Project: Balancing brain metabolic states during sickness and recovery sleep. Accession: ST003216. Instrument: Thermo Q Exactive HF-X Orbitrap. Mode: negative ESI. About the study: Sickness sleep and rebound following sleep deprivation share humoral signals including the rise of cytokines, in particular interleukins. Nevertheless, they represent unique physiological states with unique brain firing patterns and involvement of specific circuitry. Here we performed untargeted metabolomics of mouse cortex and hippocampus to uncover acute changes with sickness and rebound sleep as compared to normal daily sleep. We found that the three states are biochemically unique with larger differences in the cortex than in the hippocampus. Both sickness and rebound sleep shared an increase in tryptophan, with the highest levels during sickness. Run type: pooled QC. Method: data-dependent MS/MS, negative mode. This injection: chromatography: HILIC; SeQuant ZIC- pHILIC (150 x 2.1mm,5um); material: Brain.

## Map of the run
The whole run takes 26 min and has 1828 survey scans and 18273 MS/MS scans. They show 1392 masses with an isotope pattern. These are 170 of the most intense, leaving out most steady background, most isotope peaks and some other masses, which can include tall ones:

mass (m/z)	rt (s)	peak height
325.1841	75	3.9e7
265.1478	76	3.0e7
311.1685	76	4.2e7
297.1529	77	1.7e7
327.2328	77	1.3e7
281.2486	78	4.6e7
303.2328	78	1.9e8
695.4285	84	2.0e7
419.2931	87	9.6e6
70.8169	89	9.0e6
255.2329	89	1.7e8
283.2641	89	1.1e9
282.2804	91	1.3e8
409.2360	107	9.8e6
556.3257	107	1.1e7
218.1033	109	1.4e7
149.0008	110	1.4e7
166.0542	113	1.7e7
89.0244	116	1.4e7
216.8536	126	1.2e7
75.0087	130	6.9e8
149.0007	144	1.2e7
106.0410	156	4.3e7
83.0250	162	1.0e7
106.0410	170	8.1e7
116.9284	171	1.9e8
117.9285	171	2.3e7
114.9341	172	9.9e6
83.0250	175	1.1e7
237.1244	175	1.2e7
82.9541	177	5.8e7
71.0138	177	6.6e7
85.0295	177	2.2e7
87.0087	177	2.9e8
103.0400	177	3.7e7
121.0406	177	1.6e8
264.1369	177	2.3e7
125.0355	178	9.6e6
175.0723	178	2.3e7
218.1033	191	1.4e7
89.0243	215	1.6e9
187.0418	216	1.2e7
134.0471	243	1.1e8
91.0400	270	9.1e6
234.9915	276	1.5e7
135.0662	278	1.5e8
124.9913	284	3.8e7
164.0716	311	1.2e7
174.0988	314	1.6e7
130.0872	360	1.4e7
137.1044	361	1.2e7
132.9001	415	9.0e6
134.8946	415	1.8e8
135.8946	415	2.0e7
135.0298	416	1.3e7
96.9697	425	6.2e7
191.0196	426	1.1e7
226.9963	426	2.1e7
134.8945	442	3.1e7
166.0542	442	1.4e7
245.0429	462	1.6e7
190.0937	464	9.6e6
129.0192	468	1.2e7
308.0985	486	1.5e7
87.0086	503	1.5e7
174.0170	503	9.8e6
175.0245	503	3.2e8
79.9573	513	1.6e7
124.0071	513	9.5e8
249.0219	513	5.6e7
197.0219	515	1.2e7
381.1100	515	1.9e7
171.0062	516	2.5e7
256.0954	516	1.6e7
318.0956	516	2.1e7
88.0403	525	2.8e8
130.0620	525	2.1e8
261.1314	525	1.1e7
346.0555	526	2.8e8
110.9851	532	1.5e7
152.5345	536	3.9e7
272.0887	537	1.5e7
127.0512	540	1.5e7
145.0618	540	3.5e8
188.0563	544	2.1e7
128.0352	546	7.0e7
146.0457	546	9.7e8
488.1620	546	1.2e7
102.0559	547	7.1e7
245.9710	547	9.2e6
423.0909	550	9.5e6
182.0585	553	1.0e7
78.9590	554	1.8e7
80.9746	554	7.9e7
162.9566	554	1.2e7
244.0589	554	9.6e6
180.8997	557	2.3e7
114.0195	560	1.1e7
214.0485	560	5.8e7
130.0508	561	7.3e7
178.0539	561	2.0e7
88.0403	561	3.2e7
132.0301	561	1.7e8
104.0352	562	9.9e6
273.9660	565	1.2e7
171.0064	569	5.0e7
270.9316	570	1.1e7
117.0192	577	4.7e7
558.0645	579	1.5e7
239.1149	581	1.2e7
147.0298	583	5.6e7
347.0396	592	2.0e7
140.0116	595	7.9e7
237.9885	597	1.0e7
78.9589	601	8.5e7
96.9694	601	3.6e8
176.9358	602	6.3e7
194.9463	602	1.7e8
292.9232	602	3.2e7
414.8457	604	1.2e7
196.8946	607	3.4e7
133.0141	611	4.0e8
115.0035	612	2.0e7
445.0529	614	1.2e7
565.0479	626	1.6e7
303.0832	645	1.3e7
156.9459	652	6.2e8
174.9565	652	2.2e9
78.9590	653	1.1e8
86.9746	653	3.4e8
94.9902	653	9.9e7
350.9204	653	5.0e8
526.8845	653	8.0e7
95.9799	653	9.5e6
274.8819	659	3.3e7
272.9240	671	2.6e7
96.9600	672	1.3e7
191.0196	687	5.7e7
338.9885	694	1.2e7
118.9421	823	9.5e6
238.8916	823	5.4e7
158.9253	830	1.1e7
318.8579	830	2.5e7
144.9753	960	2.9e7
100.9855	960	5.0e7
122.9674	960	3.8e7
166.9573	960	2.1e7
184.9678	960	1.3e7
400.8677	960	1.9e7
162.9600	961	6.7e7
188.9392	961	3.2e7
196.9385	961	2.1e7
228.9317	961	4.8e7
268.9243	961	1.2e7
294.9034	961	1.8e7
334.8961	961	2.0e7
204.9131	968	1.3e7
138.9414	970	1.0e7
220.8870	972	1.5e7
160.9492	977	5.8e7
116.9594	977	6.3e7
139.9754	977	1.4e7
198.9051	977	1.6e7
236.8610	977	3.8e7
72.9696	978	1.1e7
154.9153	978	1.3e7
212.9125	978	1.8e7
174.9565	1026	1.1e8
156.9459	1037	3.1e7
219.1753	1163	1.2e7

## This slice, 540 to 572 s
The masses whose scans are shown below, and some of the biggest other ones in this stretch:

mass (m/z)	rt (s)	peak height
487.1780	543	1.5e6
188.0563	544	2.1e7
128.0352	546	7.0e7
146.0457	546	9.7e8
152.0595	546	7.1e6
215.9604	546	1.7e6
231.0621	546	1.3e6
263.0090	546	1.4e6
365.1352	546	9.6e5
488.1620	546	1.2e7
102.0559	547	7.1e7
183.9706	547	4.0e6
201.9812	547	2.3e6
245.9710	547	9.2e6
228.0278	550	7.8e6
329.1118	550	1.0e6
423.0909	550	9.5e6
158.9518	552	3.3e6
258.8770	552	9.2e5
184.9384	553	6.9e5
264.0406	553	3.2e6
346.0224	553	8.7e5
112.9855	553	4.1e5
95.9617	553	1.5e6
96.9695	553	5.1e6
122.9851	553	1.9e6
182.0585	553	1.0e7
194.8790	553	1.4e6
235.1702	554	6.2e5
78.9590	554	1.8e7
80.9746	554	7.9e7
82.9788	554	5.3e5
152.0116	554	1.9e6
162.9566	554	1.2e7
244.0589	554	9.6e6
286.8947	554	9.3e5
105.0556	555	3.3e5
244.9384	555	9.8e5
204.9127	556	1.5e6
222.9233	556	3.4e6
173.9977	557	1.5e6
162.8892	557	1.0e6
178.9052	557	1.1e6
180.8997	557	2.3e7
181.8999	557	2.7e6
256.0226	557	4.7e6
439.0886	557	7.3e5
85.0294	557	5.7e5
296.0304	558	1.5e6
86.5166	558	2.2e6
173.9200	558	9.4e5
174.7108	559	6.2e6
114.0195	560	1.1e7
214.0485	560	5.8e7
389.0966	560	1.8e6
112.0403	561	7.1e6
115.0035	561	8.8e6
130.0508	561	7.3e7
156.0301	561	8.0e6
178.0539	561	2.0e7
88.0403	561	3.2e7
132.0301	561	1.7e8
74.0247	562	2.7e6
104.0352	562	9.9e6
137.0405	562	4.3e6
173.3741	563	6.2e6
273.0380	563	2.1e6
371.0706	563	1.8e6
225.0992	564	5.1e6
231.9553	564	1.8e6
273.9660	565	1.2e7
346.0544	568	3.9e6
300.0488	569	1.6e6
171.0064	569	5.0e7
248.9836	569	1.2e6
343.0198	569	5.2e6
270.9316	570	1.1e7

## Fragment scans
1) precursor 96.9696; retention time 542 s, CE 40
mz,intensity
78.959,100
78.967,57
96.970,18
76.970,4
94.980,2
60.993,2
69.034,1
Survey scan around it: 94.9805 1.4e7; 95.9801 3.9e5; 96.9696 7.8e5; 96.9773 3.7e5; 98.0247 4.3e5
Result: Likely inorganic or metal-containing ion. Confidence 0.80.

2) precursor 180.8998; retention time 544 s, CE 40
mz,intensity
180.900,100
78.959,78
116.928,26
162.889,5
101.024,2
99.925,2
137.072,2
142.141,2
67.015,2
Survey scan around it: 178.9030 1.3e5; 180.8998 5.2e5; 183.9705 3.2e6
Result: Likely inorganic or metal-containing ion. Confidence 0.80.

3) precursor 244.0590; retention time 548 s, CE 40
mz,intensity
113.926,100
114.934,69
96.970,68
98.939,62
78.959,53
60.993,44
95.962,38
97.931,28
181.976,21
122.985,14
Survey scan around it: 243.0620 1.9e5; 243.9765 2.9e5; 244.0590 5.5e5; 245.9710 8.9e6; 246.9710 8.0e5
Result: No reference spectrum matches. No formula scored well.

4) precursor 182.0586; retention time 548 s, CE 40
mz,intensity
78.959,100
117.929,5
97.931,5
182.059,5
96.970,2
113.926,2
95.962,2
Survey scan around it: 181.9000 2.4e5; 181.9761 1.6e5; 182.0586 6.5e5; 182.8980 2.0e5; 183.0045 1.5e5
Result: Likely inorganic or metal-containing ion. Confidence 0.80.

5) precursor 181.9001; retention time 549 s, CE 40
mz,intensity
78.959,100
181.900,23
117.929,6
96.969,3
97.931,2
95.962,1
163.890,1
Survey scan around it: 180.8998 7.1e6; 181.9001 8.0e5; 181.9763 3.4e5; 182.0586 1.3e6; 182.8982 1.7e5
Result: Likely inorganic or metal-containing ion. Confidence 0.80. The spectrum may be mixed.

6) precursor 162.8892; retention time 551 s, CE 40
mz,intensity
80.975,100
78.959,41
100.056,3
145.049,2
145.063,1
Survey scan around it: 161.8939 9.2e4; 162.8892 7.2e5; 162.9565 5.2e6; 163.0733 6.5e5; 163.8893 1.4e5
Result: Likely inorganic or metal-containing ion. Confidence 0.80. The spectrum may be mixed.

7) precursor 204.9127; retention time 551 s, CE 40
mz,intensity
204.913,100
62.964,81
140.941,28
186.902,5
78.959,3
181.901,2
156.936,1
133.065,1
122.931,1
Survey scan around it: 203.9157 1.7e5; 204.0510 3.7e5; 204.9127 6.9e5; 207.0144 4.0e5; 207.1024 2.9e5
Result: Likely inorganic or metal-containing ion. Confidence 0.80.

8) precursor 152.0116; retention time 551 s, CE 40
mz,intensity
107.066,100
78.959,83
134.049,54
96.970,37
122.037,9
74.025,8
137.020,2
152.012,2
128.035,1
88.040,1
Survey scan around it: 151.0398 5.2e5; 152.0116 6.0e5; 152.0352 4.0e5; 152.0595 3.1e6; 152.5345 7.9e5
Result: The ion is C3H7NO4P-. A better scan would help confirm this. The spectrum may be mixed.

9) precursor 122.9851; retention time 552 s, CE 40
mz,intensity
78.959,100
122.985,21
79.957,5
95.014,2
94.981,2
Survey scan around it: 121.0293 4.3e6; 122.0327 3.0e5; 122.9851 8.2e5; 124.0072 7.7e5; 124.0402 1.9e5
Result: Likely formula C2H5O4P ([M-H]-, ion C2H4O4P-). Confidence 0.97.
Ranked candidates for C2H5O4P [M-H]-:
phosphonoacetaldehyde, O=CCP(=O)(O)O 15%
none of these 85%
Peak assignments:
m/z 122.985 precursor
m/z 78.959 O3P- (loss of C2H4O)

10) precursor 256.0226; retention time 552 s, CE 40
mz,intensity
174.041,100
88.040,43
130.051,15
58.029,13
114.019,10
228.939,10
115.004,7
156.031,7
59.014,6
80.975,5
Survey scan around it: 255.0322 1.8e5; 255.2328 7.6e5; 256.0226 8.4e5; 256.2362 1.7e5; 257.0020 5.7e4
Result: Best ion formula, uncertain: C6H11NO8P-. Confidence 0.51.
Peak assignments:
m/z 174.041 C6H8NO5- (loss of H3O3P)
m/z 156.031 C6H6NO4-
m/z 130.051 C5H8NO3-
m/z 115.004 C4H3O4-
m/z 114.019 C4H4NO3-
m/z 88.040 C3H6NO2-
m/z 80.975 H2O3P-
m/z 59.014 C2H3O2-
m/z 58.029 C2H4NO-

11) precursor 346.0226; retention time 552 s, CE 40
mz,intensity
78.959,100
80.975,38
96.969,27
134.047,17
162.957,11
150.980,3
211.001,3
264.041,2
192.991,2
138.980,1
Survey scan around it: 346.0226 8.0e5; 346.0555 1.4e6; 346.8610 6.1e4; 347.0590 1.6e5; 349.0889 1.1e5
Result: Likely inorganic or metal-containing ion. Confidence 0.80. The spectrum may be mixed.

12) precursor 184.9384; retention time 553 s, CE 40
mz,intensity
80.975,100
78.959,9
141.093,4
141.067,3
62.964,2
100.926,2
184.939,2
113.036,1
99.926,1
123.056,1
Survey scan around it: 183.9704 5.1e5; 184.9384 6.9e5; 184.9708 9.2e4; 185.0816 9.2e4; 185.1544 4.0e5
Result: Likely inorganic or metal-containing ion. Confidence 0.80.

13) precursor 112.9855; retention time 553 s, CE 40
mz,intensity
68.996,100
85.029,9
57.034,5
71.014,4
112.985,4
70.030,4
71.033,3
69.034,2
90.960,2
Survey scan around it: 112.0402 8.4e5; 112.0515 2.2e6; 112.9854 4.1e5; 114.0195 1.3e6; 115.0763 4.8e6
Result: [M-H]- of C2HF3O2, probably Trifluoroacetic acid, O=C(O)C(F)(F)F. A better scan would help confirm this. Confidence 0.77.
Ranked candidates for C2HF3O2 [M-H]-:
Trifluoroacetic acid, O=C(O)C(F)(F)F 77%
none of these 23%
Peak assignments:
m/z 112.985 precursor
m/z 68.996 CF3- (loss of CO2)

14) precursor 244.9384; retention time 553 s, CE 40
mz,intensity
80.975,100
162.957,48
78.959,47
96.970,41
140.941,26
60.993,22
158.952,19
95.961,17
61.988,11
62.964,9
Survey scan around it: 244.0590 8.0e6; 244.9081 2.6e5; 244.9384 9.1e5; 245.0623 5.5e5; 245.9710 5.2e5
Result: Likely inorganic or metal-containing ion. Confidence 0.80.

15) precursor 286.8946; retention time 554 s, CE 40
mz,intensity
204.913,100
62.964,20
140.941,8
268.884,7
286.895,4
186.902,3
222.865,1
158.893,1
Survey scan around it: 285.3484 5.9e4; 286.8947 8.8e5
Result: Likely inorganic or metal-containing ion. Confidence 0.80.

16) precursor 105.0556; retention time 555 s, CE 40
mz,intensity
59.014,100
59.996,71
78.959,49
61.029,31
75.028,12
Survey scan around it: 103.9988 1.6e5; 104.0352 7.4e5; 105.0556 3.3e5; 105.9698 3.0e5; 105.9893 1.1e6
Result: [M-H]- of C4H10O3; a weak lead is Diethylene glycol, OCCOCCO or something close to it.

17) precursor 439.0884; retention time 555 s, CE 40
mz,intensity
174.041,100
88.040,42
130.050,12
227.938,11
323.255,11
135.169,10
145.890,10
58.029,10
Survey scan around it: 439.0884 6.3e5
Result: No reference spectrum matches. No formula scored well.

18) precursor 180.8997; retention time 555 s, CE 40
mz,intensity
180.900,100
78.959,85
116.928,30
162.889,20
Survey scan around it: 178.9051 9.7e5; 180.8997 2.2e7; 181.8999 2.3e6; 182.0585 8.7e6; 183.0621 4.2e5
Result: Likely inorganic or metal-containing ion. Confidence 0.80.

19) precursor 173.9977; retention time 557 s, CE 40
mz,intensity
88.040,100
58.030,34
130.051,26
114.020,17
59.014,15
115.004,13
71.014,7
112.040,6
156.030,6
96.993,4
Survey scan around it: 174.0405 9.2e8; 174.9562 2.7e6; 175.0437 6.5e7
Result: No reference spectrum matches. No formula scored well. The spectrum may be mixed.

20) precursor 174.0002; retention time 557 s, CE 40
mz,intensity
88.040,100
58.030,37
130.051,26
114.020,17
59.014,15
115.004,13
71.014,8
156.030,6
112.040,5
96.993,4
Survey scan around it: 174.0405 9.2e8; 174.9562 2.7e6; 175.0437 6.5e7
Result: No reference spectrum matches. No formula scored well. The spectrum may be mixed.

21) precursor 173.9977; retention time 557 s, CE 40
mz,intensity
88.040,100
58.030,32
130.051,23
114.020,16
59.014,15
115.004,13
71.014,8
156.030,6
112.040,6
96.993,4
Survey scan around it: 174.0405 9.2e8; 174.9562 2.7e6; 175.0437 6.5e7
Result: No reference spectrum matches. No formula scored well. The spectrum may be mixed.

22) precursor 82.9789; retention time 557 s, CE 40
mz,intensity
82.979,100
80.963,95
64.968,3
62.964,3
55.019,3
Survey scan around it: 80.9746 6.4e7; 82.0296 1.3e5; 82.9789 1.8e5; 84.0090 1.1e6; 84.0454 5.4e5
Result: Likely inorganic or metal-containing ion. Confidence 0.65.

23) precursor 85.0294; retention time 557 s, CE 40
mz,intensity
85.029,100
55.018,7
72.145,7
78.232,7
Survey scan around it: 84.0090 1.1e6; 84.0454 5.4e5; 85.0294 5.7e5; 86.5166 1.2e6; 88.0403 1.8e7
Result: The ion is C4H5O2-. A better scan would help confirm this.

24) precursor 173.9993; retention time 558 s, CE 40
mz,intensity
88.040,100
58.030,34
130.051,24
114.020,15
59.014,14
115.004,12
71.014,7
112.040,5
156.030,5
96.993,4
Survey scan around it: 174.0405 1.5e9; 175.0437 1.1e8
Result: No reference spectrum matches. No formula scored well. The spectrum may be mixed.

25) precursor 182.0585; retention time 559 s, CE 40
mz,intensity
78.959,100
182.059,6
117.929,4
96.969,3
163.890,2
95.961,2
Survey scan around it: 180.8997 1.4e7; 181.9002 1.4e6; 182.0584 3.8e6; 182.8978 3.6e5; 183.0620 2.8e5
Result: Likely inorganic or metal-containing ion. Confidence 0.80.

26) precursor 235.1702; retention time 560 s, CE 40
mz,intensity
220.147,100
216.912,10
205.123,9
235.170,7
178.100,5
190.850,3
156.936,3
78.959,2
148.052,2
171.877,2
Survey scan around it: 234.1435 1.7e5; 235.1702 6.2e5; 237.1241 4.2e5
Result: Likely formula C15H24O2 ([M-H]-, ion C15H23O2-). Confidence 0.98.
Ranked candidates for C15H24O2 [M-H]-:
2,6-di-tert-butyl-4-methoxyphenol, COc1cc(C(C)(C)C)c(O)c(C(C)(C)C)c1 30%
2,5-Di-tert-butyl-4-methoxyphenol, COc1cc(C(C)(C)C)c(O)cc1C(C)(C)C 16%
none of these 54%
Peak assignments:
m/z 235.170 precursor
m/z 220.147 C14H20O2-•
m/z 205.123 C13H17O2- (loss of C2H6)

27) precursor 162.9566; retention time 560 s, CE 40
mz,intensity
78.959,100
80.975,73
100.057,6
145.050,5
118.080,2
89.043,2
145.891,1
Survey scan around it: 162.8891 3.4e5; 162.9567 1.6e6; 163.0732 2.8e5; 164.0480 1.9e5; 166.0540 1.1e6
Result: Likely inorganic or metal-containing ion. Confidence 0.80.

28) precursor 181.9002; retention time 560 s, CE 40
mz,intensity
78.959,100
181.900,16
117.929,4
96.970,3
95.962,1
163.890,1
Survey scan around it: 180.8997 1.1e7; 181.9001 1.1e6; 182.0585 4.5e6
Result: Likely inorganic or metal-containing ion. Confidence 0.80. The spectrum may be mixed.

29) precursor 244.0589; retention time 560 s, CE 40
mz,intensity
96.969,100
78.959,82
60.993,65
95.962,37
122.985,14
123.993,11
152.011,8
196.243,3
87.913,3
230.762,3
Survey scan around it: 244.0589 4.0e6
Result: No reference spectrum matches. Formula candidates: C6H15NO7P- 0.81. Under C6H15NO7P-: peaks explained: 152.011 C3H7NO4P-, 122.985 C2H4O4P-, 96.969 H2O4P-, 78.959 O3P-, 60.993 CHO3-.

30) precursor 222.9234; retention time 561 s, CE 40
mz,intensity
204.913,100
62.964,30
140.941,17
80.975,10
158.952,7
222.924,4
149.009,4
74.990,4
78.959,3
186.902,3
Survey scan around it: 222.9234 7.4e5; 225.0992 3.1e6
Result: Likely inorganic or metal-containing ion. Confidence 0.80.

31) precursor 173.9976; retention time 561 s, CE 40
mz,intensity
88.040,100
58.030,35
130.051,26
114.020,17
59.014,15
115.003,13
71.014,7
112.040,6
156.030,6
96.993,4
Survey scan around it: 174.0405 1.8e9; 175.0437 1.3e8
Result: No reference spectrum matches. No formula scored well. The spectrum may be mixed.

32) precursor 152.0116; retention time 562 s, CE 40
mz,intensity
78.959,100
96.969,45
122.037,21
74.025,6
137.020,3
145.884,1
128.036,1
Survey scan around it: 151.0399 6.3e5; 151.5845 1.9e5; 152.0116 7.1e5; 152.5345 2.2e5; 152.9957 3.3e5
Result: Likely formula C3H8NO4P ([M-H]-, ion C3H7NO4P-). Confidence 0.91.
Ranked candidates for C3H8NO4P [M-H]-:
1-aminoprop-2-enyl dihydrogen phosphate, C=CC(N)OP(=O)(O)O 7%
(prop-2-enylamino) dihydrogen phosphate, C=CCNOP(=O)(O)O 3%
(1-aminocyclopropyl) dihydrogen phosphate, NC1(OP(=O)(O)O)CC1 3%
none of these 87%
Peak assignments:
m/z 96.969 H2O4P- (loss of C3H5N)
m/z 78.959 O3P- (loss of C3H7NO)

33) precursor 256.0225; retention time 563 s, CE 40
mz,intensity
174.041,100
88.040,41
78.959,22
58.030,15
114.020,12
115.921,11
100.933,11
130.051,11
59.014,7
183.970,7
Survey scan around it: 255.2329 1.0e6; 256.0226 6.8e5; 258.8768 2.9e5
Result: Best ion formula, uncertain: C6H11NO8P-. Confidence 0.51.
Peak assignments:
m/z 174.041 C6H8NO5- (loss of H3O3P)
m/z 130.051 C5H8NO3-
m/z 114.020 C4H4NO3-
m/z 88.040 C3H6NO2-
m/z 78.959 O3P-
m/z 59.014 C2H3O2-
m/z 58.030 C2H4NO-

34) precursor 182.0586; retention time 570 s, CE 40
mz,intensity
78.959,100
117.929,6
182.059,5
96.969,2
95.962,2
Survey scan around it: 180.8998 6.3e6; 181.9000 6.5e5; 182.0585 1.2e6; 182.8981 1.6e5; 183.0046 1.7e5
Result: Likely inorganic or metal-containing ion. Confidence 0.80.

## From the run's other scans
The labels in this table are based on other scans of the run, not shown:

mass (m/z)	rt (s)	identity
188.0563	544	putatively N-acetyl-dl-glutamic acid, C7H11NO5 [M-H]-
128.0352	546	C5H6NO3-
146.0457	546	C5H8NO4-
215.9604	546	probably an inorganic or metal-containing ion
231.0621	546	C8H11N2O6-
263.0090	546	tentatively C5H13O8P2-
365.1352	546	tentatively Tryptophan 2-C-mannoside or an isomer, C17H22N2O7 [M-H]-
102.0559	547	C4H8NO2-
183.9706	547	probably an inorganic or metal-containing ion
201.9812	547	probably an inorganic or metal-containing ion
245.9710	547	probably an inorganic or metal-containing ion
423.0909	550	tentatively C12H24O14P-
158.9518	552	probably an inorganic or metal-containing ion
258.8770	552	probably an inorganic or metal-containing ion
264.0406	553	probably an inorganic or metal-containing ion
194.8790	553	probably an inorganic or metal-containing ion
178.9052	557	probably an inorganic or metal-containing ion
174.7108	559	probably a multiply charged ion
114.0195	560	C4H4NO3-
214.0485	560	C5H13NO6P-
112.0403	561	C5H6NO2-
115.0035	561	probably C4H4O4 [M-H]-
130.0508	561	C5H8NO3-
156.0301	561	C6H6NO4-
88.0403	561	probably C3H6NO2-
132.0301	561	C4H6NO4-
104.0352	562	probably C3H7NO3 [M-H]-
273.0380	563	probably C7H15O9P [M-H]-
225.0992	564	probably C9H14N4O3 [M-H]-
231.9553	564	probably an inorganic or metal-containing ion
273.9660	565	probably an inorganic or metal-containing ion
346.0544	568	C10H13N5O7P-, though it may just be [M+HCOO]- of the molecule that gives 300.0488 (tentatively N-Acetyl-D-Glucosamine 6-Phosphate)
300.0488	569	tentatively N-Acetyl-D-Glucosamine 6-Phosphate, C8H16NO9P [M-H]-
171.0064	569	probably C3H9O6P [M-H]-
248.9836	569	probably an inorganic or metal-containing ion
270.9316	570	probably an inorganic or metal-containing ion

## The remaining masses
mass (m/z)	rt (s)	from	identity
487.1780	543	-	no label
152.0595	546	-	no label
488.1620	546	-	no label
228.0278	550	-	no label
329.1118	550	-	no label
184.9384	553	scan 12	probably an inorganic or metal-containing ion
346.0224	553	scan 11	probably an inorganic or metal-containing ion
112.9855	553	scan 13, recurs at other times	likely Trifluoroacetic acid, C2HF3O2 [M-H]-, usually a lab contaminant (perhaps background, or a peak's tail)
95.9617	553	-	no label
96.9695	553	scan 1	probably an inorganic or metal-containing ion
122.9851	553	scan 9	probably C2H5O4P [M-H]-
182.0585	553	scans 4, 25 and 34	probably an inorganic or metal-containing ion
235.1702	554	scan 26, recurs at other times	probably C15H24O2 [M-H]- (perhaps background, or a peak's tail)
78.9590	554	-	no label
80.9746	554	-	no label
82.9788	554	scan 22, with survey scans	probably an isotope peak of 80.9746
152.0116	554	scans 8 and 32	probably C3H8NO4P [M-H]-
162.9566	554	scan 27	probably an inorganic or metal-containing ion
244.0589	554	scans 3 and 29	no label
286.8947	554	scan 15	probably an inorganic or metal-containing ion
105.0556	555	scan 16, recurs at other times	tentatively Diethylene glycol or an isomer, C4H10O3 [M-H]-, usually a lab contaminant (perhaps background, or a peak's tail)
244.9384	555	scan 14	probably an inorganic or metal-containing ion
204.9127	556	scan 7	probably an inorganic or metal-containing ion
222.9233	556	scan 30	probably an inorganic or metal-containing ion
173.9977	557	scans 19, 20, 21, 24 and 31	no label
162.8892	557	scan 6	probably an inorganic or metal-containing ion
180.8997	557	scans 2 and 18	probably an inorganic or metal-containing ion
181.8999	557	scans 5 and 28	probably an inorganic or metal-containing ion
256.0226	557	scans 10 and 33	tentatively C6H11NO8P-
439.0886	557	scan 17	no label
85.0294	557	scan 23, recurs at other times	probably C4H5O2- (perhaps background, or a peak's tail)
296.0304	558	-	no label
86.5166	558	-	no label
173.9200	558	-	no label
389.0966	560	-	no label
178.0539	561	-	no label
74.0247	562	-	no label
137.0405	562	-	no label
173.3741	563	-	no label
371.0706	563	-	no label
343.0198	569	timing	probably [2M-H]- of the molecule that gives 171.0064 (C3H9O6P)

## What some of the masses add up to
- At 569 s, 2 masses probably come from one molecule, C3H9O6P: 171.0064 [M-H]- and 343.0198 [2M-H]-.